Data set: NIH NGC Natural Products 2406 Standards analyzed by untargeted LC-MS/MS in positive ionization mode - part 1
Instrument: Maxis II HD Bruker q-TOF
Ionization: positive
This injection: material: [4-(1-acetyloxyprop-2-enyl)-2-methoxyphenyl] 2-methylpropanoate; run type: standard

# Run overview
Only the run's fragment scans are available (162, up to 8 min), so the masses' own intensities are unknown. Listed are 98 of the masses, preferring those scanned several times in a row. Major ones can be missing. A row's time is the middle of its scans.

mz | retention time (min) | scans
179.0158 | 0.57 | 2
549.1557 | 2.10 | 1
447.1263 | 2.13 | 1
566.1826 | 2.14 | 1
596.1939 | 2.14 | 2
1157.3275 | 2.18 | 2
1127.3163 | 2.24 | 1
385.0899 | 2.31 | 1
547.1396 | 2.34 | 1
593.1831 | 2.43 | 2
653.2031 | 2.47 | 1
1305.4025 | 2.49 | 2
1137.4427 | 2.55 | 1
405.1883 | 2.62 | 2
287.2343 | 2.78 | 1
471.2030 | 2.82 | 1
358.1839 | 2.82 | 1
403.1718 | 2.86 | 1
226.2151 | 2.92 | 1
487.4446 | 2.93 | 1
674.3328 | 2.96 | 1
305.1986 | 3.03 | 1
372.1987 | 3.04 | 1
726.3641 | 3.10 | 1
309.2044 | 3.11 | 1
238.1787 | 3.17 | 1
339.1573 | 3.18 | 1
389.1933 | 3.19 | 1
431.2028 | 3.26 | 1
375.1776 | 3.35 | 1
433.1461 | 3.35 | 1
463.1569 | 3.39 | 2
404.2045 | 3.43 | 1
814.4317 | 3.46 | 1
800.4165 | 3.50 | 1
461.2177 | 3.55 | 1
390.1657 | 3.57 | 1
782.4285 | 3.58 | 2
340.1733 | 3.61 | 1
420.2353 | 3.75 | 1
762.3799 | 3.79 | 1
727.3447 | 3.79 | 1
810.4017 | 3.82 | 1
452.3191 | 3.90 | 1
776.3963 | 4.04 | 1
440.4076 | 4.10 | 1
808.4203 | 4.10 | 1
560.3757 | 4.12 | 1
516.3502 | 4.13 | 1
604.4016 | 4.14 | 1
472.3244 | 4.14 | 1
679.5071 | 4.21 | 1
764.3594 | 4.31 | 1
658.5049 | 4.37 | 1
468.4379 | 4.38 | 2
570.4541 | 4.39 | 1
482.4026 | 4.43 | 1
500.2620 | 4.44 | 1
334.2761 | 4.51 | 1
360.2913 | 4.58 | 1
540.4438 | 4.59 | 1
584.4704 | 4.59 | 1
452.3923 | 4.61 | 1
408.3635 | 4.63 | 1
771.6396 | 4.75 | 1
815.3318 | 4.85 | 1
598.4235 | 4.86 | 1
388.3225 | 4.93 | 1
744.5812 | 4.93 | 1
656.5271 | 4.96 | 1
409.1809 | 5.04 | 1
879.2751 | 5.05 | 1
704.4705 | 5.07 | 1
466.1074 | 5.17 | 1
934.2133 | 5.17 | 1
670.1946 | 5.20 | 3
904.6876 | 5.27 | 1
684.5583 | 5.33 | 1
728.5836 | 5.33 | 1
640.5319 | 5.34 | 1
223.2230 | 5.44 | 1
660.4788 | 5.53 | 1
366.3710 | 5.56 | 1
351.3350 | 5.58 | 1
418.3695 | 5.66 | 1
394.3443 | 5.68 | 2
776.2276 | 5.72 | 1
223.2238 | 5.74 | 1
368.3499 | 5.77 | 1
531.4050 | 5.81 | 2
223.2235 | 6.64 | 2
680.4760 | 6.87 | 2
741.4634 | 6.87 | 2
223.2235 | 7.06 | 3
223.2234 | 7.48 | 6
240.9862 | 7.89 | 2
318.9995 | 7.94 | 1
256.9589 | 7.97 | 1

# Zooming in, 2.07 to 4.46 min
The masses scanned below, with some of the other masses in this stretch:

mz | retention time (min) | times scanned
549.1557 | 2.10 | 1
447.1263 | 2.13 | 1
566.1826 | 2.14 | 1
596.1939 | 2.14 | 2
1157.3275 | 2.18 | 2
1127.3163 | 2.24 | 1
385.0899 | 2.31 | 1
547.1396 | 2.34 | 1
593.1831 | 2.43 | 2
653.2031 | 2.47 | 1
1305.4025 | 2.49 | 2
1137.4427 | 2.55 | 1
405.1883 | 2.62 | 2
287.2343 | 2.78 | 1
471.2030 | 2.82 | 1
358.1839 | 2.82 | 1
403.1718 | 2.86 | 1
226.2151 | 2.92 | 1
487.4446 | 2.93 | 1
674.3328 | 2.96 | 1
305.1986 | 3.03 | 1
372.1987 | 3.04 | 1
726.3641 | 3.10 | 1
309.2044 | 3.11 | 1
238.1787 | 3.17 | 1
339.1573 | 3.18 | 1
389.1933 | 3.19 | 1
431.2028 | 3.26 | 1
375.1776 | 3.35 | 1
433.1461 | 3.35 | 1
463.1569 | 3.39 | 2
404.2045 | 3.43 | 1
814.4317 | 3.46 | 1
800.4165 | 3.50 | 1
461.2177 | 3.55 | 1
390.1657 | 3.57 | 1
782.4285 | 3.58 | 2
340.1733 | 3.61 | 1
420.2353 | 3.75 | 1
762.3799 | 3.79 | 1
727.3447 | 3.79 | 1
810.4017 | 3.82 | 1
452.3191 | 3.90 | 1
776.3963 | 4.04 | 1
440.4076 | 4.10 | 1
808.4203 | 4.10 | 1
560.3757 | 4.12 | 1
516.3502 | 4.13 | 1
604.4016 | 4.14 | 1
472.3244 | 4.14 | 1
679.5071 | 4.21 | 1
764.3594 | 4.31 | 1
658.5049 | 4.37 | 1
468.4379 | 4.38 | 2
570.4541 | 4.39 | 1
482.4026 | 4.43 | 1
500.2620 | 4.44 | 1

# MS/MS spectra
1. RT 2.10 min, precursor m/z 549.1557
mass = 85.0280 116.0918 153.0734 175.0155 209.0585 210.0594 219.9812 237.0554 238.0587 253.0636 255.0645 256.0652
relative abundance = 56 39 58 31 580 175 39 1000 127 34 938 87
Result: Tentative composition C26H29O13+. (p = 0.79).
Annotated peaks:
85.0280 C4H5O2+
209.0585 C14H9O2+
237.0554 C15H9O3+
255.0645 C15H11O4+

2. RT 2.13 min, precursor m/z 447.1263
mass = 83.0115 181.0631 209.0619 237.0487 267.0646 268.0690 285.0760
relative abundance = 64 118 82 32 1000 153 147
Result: C22H23O10+; most likely C22H22O10 as [M+H]+. No structure assigned. (p = 0.76).
Annotated peaks:
83.0115 C4H3O2+
181.0631 C13H9O+
209.0619 C14H9O2+
267.0646 C16H11O4+
285.0760 C16H13O5+
Possible structures for C22H22O10 [M+H]+ (probability):
COc1c(COC2OC(CO)C(O)C(O)C2O)c(O)cc2c1C(=O)c1ccccc1C2=O 0.08
COc1c(CO)c(OC2OC(CO)C(O)C(O)C2O)cc2c1C(=O)c1ccccc1C2=O 0.05
COc1c(CO)cc2c(c1OC1OC(CO)C(O)C(O)C1O)C(=O)c1ccccc1C2=O 0.03
other 0.84

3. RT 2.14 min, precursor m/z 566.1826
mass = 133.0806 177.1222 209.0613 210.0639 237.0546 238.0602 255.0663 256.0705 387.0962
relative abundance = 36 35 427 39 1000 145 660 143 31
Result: C26H32NO13+; most likely C26H28O13 as [M+NH4]+. No structure assigned. (p = 0.79).
Annotated peaks:
209.0613 C14H9O2+
237.0546 C15H9O3+
255.0663 C15H11O4+
Possible structures for C26H28O13 [M+NH4]+ (probability):
Rubiadinprimeveroside, Cc1c(OC2OC(COC3OCC(O)C(O)C3O)C(O)C(O)C2O)cc2c(c1O)C(=O)c1ccccc1C2=O 0.20
other 0.80

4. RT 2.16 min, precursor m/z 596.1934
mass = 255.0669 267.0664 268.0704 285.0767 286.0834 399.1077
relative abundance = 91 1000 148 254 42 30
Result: [M+NH4]+ of C27H30O14; probably Damnacanthol3-O-primeveroside, COc1c(CO)c(OC2OC(COC3OCC(O)C(O)C3O)C(O)C(O)C2O)cc2c1C(=O)c1ccccc1C2=O or a near isomer. (p = 0.71). Likely class: Anthracenes.
Annotated peaks:
255.0669 C15H11O4+
267.0664 C16H11O4+
285.0767 C16H13O5+
Possible structures for C27H30O14 [M+NH4]+ (probability):
Damnacanthol3-O-primeveroside, COc1c(CO)c(OC2OC(COC3OCC(O)C(O)C3O)C(O)C(O)C2O)cc2c1C(=O)c1ccccc1C2=O 0.18
COc1c(COC2OC(COC3OCC(O)C(O)C3O)C(O)C(O)C2O)c(O)cc2c1C(=O)c1ccccc1C2=O 0.09
other 0.73

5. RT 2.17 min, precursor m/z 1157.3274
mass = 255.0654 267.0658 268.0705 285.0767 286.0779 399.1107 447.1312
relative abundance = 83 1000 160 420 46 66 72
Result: Comes out with scan 4, and the two masses fit one molecule, C27H30O14, as [M+NH4]+ there and [2M+H]+ here. The ion is then C54H61O28+.
Annotated peaks:
255.0654 C15H11O4+
267.0658 C16H11O4+
285.0767 C16H13O5+
Possible structures for C27H30O14 [2M+H]+ (probability):
Isorhoifolin, CC1OC(OCC2OC(Oc3cc(O)c4c(=O)cc(-c5ccc(O)cc5)oc4c3)C(O)C(O)C2O)C(O)C(O)C1O 0.10
other 0.90

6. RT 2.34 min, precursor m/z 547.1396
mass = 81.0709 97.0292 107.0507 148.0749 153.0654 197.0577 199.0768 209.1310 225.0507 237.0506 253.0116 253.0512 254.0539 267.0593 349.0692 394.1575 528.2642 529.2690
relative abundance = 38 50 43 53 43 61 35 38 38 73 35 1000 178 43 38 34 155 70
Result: Tentative composition C26H27O13+. (p = 0.54).
Annotated peaks:
97.0292 C5H5O2+
107.0507 C7H7O+
197.0577 C13H9O2+
253.0512 C15H9O4+

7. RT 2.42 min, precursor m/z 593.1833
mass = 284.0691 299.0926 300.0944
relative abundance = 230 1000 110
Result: Tentatively COc1ccc(-c2coc3cc(OC4OC(COC5OCC(O)(CO)C5O)C(O)C(O)C4O)c(OC)cc3c2=O)cc1 or a related isomer (C28H32O14, [M+H]+). (p = 0.51). Likely class: Isoflavonoids.
Annotated peaks:
299.0926 C17H15O5+

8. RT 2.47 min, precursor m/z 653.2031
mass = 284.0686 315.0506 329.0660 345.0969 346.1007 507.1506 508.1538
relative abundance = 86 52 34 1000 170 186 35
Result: Tentatively 3',4',5'-Trimethoxytricetin 7-[rhamnosyl-(1->6)-glucoside], COc1cc(-c2cc(=O)c3c(O)cc(OC4OC(COC5OC(C)C(O)C(O)C5O)C(O)C(O)C4O)cc3o2)cc(OC)c1OC or a related isomer (C30H36O16, [M+H]+). (p = 0.58). Likely class: Flavonoids.
Annotated peaks:
315.0506 C16H11O7+
345.0969 C18H17O7+
507.1506 C24H27O12+

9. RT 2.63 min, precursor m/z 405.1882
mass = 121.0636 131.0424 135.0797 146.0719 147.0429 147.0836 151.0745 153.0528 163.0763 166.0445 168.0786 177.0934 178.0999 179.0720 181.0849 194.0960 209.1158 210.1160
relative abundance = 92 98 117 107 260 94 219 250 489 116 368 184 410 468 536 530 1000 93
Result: Ion formula C22H29O7+; adduct and structure open. (p = 0.91).
Annotated peaks:
121.0636 C8H9O+
135.0797 C9H11O+
147.0429 C9H7O2+
151.0745 C9H11O2+
153.0528 C8H9O3+
163.0763 C10H11O2+
179.0720 C10H11O3+
181.0849 C10H13O3+
209.1158 C12H17O3+

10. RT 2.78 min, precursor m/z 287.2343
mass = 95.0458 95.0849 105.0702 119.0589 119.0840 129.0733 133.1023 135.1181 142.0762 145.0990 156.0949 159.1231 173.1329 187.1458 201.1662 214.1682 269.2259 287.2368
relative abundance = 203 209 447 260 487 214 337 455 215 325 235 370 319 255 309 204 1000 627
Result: Ion formula C20H31O+; adduct and structure open. (p = 0.92).
Annotated peaks:
95.0849 C7H11+
105.0702 C8H9+
119.0840 C9H11+
133.1023 C10H13+
135.1181 C10H15+
173.1329 C13H17+
201.1662 C15H21+ loss of C5H10O
269.2259 C20H29+ loss of H2O
287.2368 precursor

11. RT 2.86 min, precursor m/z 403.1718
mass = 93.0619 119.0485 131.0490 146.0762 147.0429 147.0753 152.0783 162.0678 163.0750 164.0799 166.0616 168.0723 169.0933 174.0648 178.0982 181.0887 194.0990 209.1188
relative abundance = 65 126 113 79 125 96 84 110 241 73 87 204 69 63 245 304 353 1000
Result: Tentative composition C22H27O7+. (p = 0.53).
Annotated peaks:
119.0485 C8H7O+
131.0490 C9H7O+
147.0429 C9H7O2+
163.0750 C10H11O2+
209.1188 C12H17O3+

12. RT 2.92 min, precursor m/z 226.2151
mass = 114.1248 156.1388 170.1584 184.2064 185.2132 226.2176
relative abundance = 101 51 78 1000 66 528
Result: Ion formula C14H28NO+; adduct and structure open. (p = 0.99).
Annotated peaks:
156.1388 C9H18NO+ loss of C5H10
184.2064 C12H26N+ loss of C2H2O
226.2176 precursor

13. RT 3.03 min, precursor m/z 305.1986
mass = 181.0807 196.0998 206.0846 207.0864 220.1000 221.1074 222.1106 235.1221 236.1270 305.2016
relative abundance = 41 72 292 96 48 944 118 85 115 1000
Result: Ion formula C21H25N2+; adduct and structure open. (p = 0.98).
Annotated peaks:
221.1074 C15H13N2+ loss of C6H12
235.1221 C16H15N2+ loss of C5H10
305.2016 precursor

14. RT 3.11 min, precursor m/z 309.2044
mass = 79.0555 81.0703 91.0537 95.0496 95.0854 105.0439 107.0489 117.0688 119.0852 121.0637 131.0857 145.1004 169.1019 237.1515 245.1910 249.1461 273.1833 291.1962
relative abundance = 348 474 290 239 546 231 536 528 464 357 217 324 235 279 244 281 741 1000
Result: Tentative composition C18H29O4+. (p = 0.80).
Annotated peaks:
79.0555 C6H7+
81.0703 C6H9+
91.0537 C7H7+
95.0496 C6H7O+
95.0854 C7H11+
107.0489 C7H7O+
117.0688 C9H9+
119.0852 C9H11+
121.0637 C8H9O+
131.0857 C10H11+
145.1004 C11H13+
169.1019 C13H13+
245.1910 C17H25O+ loss of CH2O2 + H2O
249.1461 C15H21O3+ loss of C3H8O
273.1833 C18H25O2+ loss of 2 H2O
291.1962 C18H27O3+ loss of H2O

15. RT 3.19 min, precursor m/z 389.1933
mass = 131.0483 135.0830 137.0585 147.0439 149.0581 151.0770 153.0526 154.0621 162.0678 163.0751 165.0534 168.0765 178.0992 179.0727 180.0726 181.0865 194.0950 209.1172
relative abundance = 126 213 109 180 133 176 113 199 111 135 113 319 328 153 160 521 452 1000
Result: C22H29O6+; most likely C22H28O6 as [M+H]+. No structure assigned. (p = 0.87).
Annotated peaks:
131.0483 C9H7O+
137.0585 C8H9O2+
147.0439 C9H7O2+
149.0581 C9H9O2+
151.0770 C9H11O2+
163.0751 C10H11O2+
165.0534 C9H9O3+
181.0865 C10H13O3+
209.1172 C12H17O3+
Possible structures (probability):
COc1cc(C=CCO)ccc1OC(C)Cc1cc(OC)c(OC)c(OC)c1 as [M+H]+ 0.46
COc1cc(C(O)C(C)O)ccc1OC(C)Cc1cc(OC)c(OC)c(OC)c1 as [M+H-H2O]+ 0.15
CC=Cc1ccc(OC(C)C(O)c2cc(OC)c(OC)c(OC)c2)c(OC)c1 as [M+H]+ 0.03
C=CCc1cc(O)c(OC(C)Cc2cc(OC)c(OC)c(OC)c2)c(OC)c1 as [M+H]+ (in silico) 0.03
other 0.33

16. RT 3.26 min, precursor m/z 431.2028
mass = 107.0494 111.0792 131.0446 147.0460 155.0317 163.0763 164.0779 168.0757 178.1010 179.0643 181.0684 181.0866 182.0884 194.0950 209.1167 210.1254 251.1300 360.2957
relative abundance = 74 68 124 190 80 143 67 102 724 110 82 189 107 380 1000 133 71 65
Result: Tentative composition C24H31O7+. (p = 0.80).
Annotated peaks:
107.0494 C7H7O+
111.0792 C7H11O+
147.0460 C9H7O2+
163.0763 C10H11O2+
181.0866 C10H13O3+
209.1167 C12H17O3+
251.1300 C14H19O4+

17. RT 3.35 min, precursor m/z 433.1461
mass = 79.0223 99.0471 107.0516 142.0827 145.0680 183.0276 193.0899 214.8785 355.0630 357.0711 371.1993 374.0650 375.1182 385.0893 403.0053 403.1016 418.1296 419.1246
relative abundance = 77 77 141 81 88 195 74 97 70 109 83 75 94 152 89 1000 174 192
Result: Tentative composition C22H25O9+. (p = 0.66). Likely class: Flavonoids.
Annotated peaks:
183.0276 C8H7O5+
385.0893 C20H17O8+
403.1016 C20H19O9+ loss of C2H6

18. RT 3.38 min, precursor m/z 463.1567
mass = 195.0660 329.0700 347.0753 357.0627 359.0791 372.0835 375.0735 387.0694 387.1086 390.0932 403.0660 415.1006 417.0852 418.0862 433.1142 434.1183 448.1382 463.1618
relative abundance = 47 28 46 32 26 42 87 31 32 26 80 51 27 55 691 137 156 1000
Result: C23H27O10+; most likely C23H26O10 as [M+H]+. No structure assigned. (p = 0.94). Likely class: Flavonoids.
Annotated peaks:
195.0660 C10H11O4+
347.0753 C17H15O8+
375.0735 C18H15O9+ loss of C5H12O
387.1086 C20H19O8+ loss of C3H8O2
415.1006 C21H19O9+
433.1142 C21H21O10+ loss of C2H6
463.1618 precursor
Possible structures for C23H26O10 [M+H]+ (probability):
Exoticin, COc1cc(-c2oc3c(OC)c(OC)c(OC)c(OC)c3c(=O)c2OC)cc(OC)c1OC 0.13
Purpurascenin, COc1cc(OC)c(-c2oc3c(OC)c(OC)c(OC)c(OC)c3c(=O)c2OC)cc1OC 0.05
other 0.82

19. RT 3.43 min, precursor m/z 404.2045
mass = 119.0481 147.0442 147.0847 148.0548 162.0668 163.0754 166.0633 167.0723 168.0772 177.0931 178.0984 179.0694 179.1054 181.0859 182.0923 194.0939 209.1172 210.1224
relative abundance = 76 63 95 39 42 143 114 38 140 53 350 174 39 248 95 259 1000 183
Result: [M+NH4]+ of C22H26O6; best candidate, uncertain: COc1cc(C=CC=O)ccc1OC(C)Cc1cc(OC)c(OC)c(OC)c1. (p = 0.55).
Annotated peaks:
119.0481 C8H7O+
147.0442 C9H7O2+
163.0754 C10H11O2+
177.0931 C11H13O2+
179.0694 C10H11O3+
181.0859 C10H13O3+
209.1172 C12H17O3+
Possible structures for C22H26O6 [M+NH4]+ (probability):
COc1cc(C=CC=O)ccc1OC(C)Cc1cc(OC)c(OC)c(OC)c1 0.55
C=CCc1cc2c(cc1OC(C)Cc1cc(OC)c(OC)c(OC)c1)OCO2 0.22
other 0.23

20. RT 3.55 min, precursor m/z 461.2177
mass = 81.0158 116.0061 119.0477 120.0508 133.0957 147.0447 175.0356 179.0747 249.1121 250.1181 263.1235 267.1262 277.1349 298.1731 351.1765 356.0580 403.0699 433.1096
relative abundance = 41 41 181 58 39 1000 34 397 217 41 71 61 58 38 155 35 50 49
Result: Tentative composition C25H33O8+. (p = 0.53).
Annotated peaks:
119.0477 C8H7O+
147.0447 C9H7O2+
249.1121 C14H17O4+
351.1765 C19H27O6+

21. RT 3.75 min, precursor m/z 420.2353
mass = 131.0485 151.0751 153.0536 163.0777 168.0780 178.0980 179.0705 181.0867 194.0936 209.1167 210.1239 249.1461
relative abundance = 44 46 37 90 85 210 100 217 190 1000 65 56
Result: C23H34NO6+; most likely C23H30O6 as [M+NH4]+. No structure assigned. (p = 0.94). Likely class: Benzene and substituted derivatives.
Annotated peaks:
131.0485 C9H7O+
151.0751 C9H11O2+
179.0705 C10H11O3+
181.0867 C10H13O3+
209.1167 C12H17O3+
249.1461 C15H21O3+
Possible structures for C23H30O6 [M+NH4]+ (probability):
C=CCc1cc(OC)c(OC(C)Cc2cc(OC)c(OC)c(OC)c2)c(OC)c1 0.22
CC=Cc1cc(OC)c(OC(C)Cc2ccc(OC)c(OC)c2OC)c(OC)c1 0.04
C=CCOc1c(OC)cc(C(C)Cc2cc(OC)c(OC)c(OC)c2)cc1OC 0.03
other 0.71

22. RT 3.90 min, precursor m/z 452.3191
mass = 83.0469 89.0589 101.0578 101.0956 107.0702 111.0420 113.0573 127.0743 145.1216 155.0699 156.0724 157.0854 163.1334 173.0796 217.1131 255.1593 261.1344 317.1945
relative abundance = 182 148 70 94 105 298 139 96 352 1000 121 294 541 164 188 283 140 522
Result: [M+NH4]+ of C22H42O8; best candidate, uncertain: Bis[2-(2-butoxyethoxy)ethyl] hexandioate, CCCCOCCOCCOC(=O)CCCCC(=O)OCCOCCOCCCC. (p = 0.70).
Annotated peaks:
89.0589 C4H9O2+
101.0578 C5H9O2+
101.0956 C6H13O+
107.0702 C4H11O3+
127.0743 C7H11O2+
145.1216 C8H17O2+
155.0699 C8H11O3+
157.0854 C8H13O3+
163.1334 C8H19O3+
173.0796 C8H13O4+
Possible structures for C22H42O8 [M+NH4]+ (probability):
Bis[2-(2-butoxyethoxy)ethyl] hexandioate, CCCCOCCOCCOC(=O)CCCCC(=O)OCCOCCOCCCC 0.70
bis[2-[2-(2-methylpropoxy)ethoxy]ethyl] hexanedioate, CC(C)COCCOCCOC(=O)CCCCC(=O)OCCOCCOCC(C)C 0.07
bis[2-(2-butoxyethoxy)ethyl] 3-methylpentanedioate, CCCCOCCOCCOC(=O)CC(C)CC(=O)OCCOCCOCCCC 0.03
other 0.20

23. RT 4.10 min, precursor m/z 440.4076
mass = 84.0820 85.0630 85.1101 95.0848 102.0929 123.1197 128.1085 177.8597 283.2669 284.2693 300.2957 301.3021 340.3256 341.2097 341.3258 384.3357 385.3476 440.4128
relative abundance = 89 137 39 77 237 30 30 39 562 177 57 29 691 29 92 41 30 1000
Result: C27H54NO3+; most likely C27H53NO3 as [M+H]+. No structure assigned.

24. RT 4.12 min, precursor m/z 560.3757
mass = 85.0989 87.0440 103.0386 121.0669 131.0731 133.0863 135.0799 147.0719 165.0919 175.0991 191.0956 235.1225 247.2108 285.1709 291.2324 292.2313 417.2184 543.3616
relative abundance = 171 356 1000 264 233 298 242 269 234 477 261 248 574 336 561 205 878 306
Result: Ion formula C29H54NO9+; adduct and structure open. (p = 0.97).
Annotated peaks:
87.0440 C4H7O2+
103.0386 C4H7O3+
133.0863 C6H13O3+
135.0799 C9H11O+
165.0919 C10H13O2+
285.1709 C15H25O5+
291.2324 C19H31O2+

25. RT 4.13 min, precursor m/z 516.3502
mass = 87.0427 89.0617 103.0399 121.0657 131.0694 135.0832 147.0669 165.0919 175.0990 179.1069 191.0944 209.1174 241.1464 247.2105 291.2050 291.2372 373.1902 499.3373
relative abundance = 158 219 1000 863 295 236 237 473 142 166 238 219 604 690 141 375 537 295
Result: Ion formula C27H50NO8+; adduct and structure open. (p = 0.98).
Annotated peaks:
87.0427 C4H7O2+
103.0399 C4H7O3+
121.0657 C8H9O+
131.0694 C6H11O3+
147.0669 C6H11O4+
165.0919 C10H13O2+
179.1069 C11H15O2+
209.1174 C12H17O3+
373.1902 C18H29O8+

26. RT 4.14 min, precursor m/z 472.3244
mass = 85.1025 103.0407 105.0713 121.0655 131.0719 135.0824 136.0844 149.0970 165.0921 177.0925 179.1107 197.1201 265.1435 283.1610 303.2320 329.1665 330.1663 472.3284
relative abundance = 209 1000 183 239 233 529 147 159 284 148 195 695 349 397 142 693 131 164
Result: Ion formula C25H46NO7+; adduct and structure open. (p = 0.96).
Annotated peaks:
85.1025 C6H13+
103.0407 C4H7O3+
105.0713 C8H9+
121.0655 C8H9O+
131.0719 C6H11O3+
135.0824 C9H11O+
149.0970 C10H13O+
165.0921 C10H13O2+
177.0925 C11H13O2+
472.3284 precursor

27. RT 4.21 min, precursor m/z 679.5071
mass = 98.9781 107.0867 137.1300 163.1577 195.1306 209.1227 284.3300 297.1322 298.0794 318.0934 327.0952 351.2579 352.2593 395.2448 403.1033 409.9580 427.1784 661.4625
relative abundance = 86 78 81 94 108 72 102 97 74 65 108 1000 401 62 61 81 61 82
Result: Tentative composition C38H72NaO8+. Another ion of the same compound would help confirm this. Much of the strong signal is not assigned to this ion.

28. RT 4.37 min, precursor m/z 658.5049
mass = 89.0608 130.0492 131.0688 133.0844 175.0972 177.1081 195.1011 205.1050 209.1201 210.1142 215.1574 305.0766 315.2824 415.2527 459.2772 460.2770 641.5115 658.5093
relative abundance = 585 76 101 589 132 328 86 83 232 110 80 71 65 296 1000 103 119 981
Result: Tentative composition C33H72NO11+. (p = 0.78). Likely class: Organooxygen compounds.
Annotated peaks:
89.0608 C4H9O2+
131.0688 C6H11O3+
133.0844 C6H13O3+
175.0972 C8H15O4+
195.1011 C11H15O3+
205.1050 C9H17O5+
210.1142 C11H16NO3+
415.2527 C18H39O10+
459.2772 C20H43O11+
460.2770 C19H42NO11+
658.5093 precursor

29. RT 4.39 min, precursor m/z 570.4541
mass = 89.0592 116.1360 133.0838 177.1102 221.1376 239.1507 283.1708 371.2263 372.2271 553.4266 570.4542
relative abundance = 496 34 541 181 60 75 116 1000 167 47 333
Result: C29H64NO9+; most likely C29H60O9 as [M+NH4]+. No structure assigned. (p = 0.92).
Annotated peaks:
89.0592 C4H9O2+
177.1102 C8H17O4+
221.1376 C10H21O5+
239.1507 C10H23O6+
371.2263 C16H35O9+
553.4266 C29H61O9+ loss of NH3
570.4542 precursor
Possible structures for C29H60O9 [M+NH4]+ (probability):
CCCCCCCCCCCC(C)OCCOCCOCCOCCOCCOCCOCCOCCO 0.23
CCCCCCCCCCCCCOCCOCCOCCOCCOCCOCCOCCOCCO 0.06
CCCCCCC(CCCCCC)OCCOCCOCCOCCOCCOCCOCCOCCO (in silico) 0.03
other 0.68

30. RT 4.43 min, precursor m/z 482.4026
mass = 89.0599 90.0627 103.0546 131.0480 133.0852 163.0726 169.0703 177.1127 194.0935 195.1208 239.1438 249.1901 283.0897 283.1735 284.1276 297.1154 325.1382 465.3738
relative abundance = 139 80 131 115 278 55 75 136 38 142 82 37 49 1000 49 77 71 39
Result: C25H56NO7+; most likely C25H52O7 as [M+NH4]+. No structure assigned. (p = 0.89). Likely class: Organooxygen compounds.
Annotated peaks:
103.0546 C8H7+
131.0480 C9H7O+
169.0703 C5H13O6+
195.1208 C8H19O5+
283.1735 C12H27O7+
Possible structures for C25H52O7 [M+NH4]+ (probability):
CCCCCCCCCCCCCOCCOCCOCCOCCOCCOCCO 0.22
CCCCCCCCCCCC(C)OCCOCCOCCOCCOCCOCCO (in silico) 0.10
other 0.68

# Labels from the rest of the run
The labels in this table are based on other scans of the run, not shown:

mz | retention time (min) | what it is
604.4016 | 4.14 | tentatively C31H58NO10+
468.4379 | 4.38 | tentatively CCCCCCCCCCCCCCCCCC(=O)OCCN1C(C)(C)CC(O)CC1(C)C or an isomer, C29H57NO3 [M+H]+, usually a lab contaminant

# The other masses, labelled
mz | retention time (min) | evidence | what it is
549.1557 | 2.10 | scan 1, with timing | probably [M+H]+ of the molecule that gives 566.1826 (C26H28O13)
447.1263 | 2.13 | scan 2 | probably C22H22O10 [M+H]+
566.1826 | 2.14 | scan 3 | probably C26H28O13 [M+NH4]+
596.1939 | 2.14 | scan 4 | likely Damnacanthol3-O-primeveroside or an isomer, C27H30O14 [M+NH4]+
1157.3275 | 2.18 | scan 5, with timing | probably [2M+H]+ of the molecule that gives 596.1939 (likely Damnacanthol3-O-primeveroside or an isomer)
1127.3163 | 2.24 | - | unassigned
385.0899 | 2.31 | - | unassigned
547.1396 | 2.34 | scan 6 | tentatively C26H27O13+
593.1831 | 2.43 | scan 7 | tentatively COc1ccc(-c2coc3cc(OC4OC(COC5OCC(O)(CO)C5O)C(O)C(O)C4O)c(OC)cc3c2=O)cc1 or an isomer, C28H32O14 [M+H]+
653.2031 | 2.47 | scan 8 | tentatively 3',4',5'-Trimethoxytricetin 7-[rhamnosyl-(1->6)-glucoside] or an isomer, C30H36O16 [M+H]+
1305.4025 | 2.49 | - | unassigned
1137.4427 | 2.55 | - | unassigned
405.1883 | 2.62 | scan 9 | C22H29O7+
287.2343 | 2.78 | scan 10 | C20H31O+
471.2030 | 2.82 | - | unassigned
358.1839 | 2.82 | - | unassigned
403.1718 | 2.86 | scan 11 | tentatively C22H27O7+
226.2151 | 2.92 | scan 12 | C14H28NO+
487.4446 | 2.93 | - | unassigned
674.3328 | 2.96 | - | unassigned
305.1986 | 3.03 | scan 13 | C21H25N2+
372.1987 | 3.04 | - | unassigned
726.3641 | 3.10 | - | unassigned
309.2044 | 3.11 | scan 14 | tentatively C18H29O4+
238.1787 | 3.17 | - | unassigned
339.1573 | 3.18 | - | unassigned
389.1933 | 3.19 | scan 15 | probably C22H28O6 [M+H]+
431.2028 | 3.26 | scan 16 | tentatively C24H31O7+
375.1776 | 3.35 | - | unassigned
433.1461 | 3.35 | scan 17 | tentatively C22H25O9+
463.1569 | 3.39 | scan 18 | probably C23H26O10 [M+H]+
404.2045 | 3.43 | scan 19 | tentatively COc1cc(C=CC=O)ccc1OC(C)Cc1cc(OC)c(OC)c(OC)c1, C22H26O6 [M+NH4]+
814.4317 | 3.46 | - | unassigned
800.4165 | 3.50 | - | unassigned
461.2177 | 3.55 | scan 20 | tentatively C25H33O8+
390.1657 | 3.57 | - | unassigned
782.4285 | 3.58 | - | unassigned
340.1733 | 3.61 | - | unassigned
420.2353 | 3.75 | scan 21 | probably C23H30O6 [M+NH4]+
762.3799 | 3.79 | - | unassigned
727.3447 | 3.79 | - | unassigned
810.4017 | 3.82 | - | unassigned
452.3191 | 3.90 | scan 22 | tentatively Bis[2-(2-butoxyethoxy)ethyl] hexandioate, C22H42O8 [M+NH4]+, usually a lab contaminant
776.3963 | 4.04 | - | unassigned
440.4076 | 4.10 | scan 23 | probably C27H53NO3 [M+H]+
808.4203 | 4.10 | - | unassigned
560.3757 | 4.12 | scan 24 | C29H54NO9+
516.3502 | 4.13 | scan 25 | C27H50NO8+
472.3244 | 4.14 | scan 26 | C25H46NO7+
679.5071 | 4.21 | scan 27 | tentatively C38H72NaO8+ (the spectrum may be mixed)
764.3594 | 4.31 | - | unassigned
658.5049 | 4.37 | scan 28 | tentatively C33H72NO11+
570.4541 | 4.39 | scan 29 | probably C29H60O9 [M+NH4]+
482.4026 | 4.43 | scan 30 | probably C25H52O7 [M+NH4]+
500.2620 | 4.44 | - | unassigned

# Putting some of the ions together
- At 2.14 min, 2 masses probably come from one molecule, C26H28O13: 566.1826 [M+NH4]+ and 549.1557 [M+H]+.
- At 2.14 min, 2 masses probably come from one molecule, likely Damnacanthol3-O-primeveroside or an isomer (C27H30O14): 596.1939 [M+NH4]+ and 1157.3275 [2M+H]+.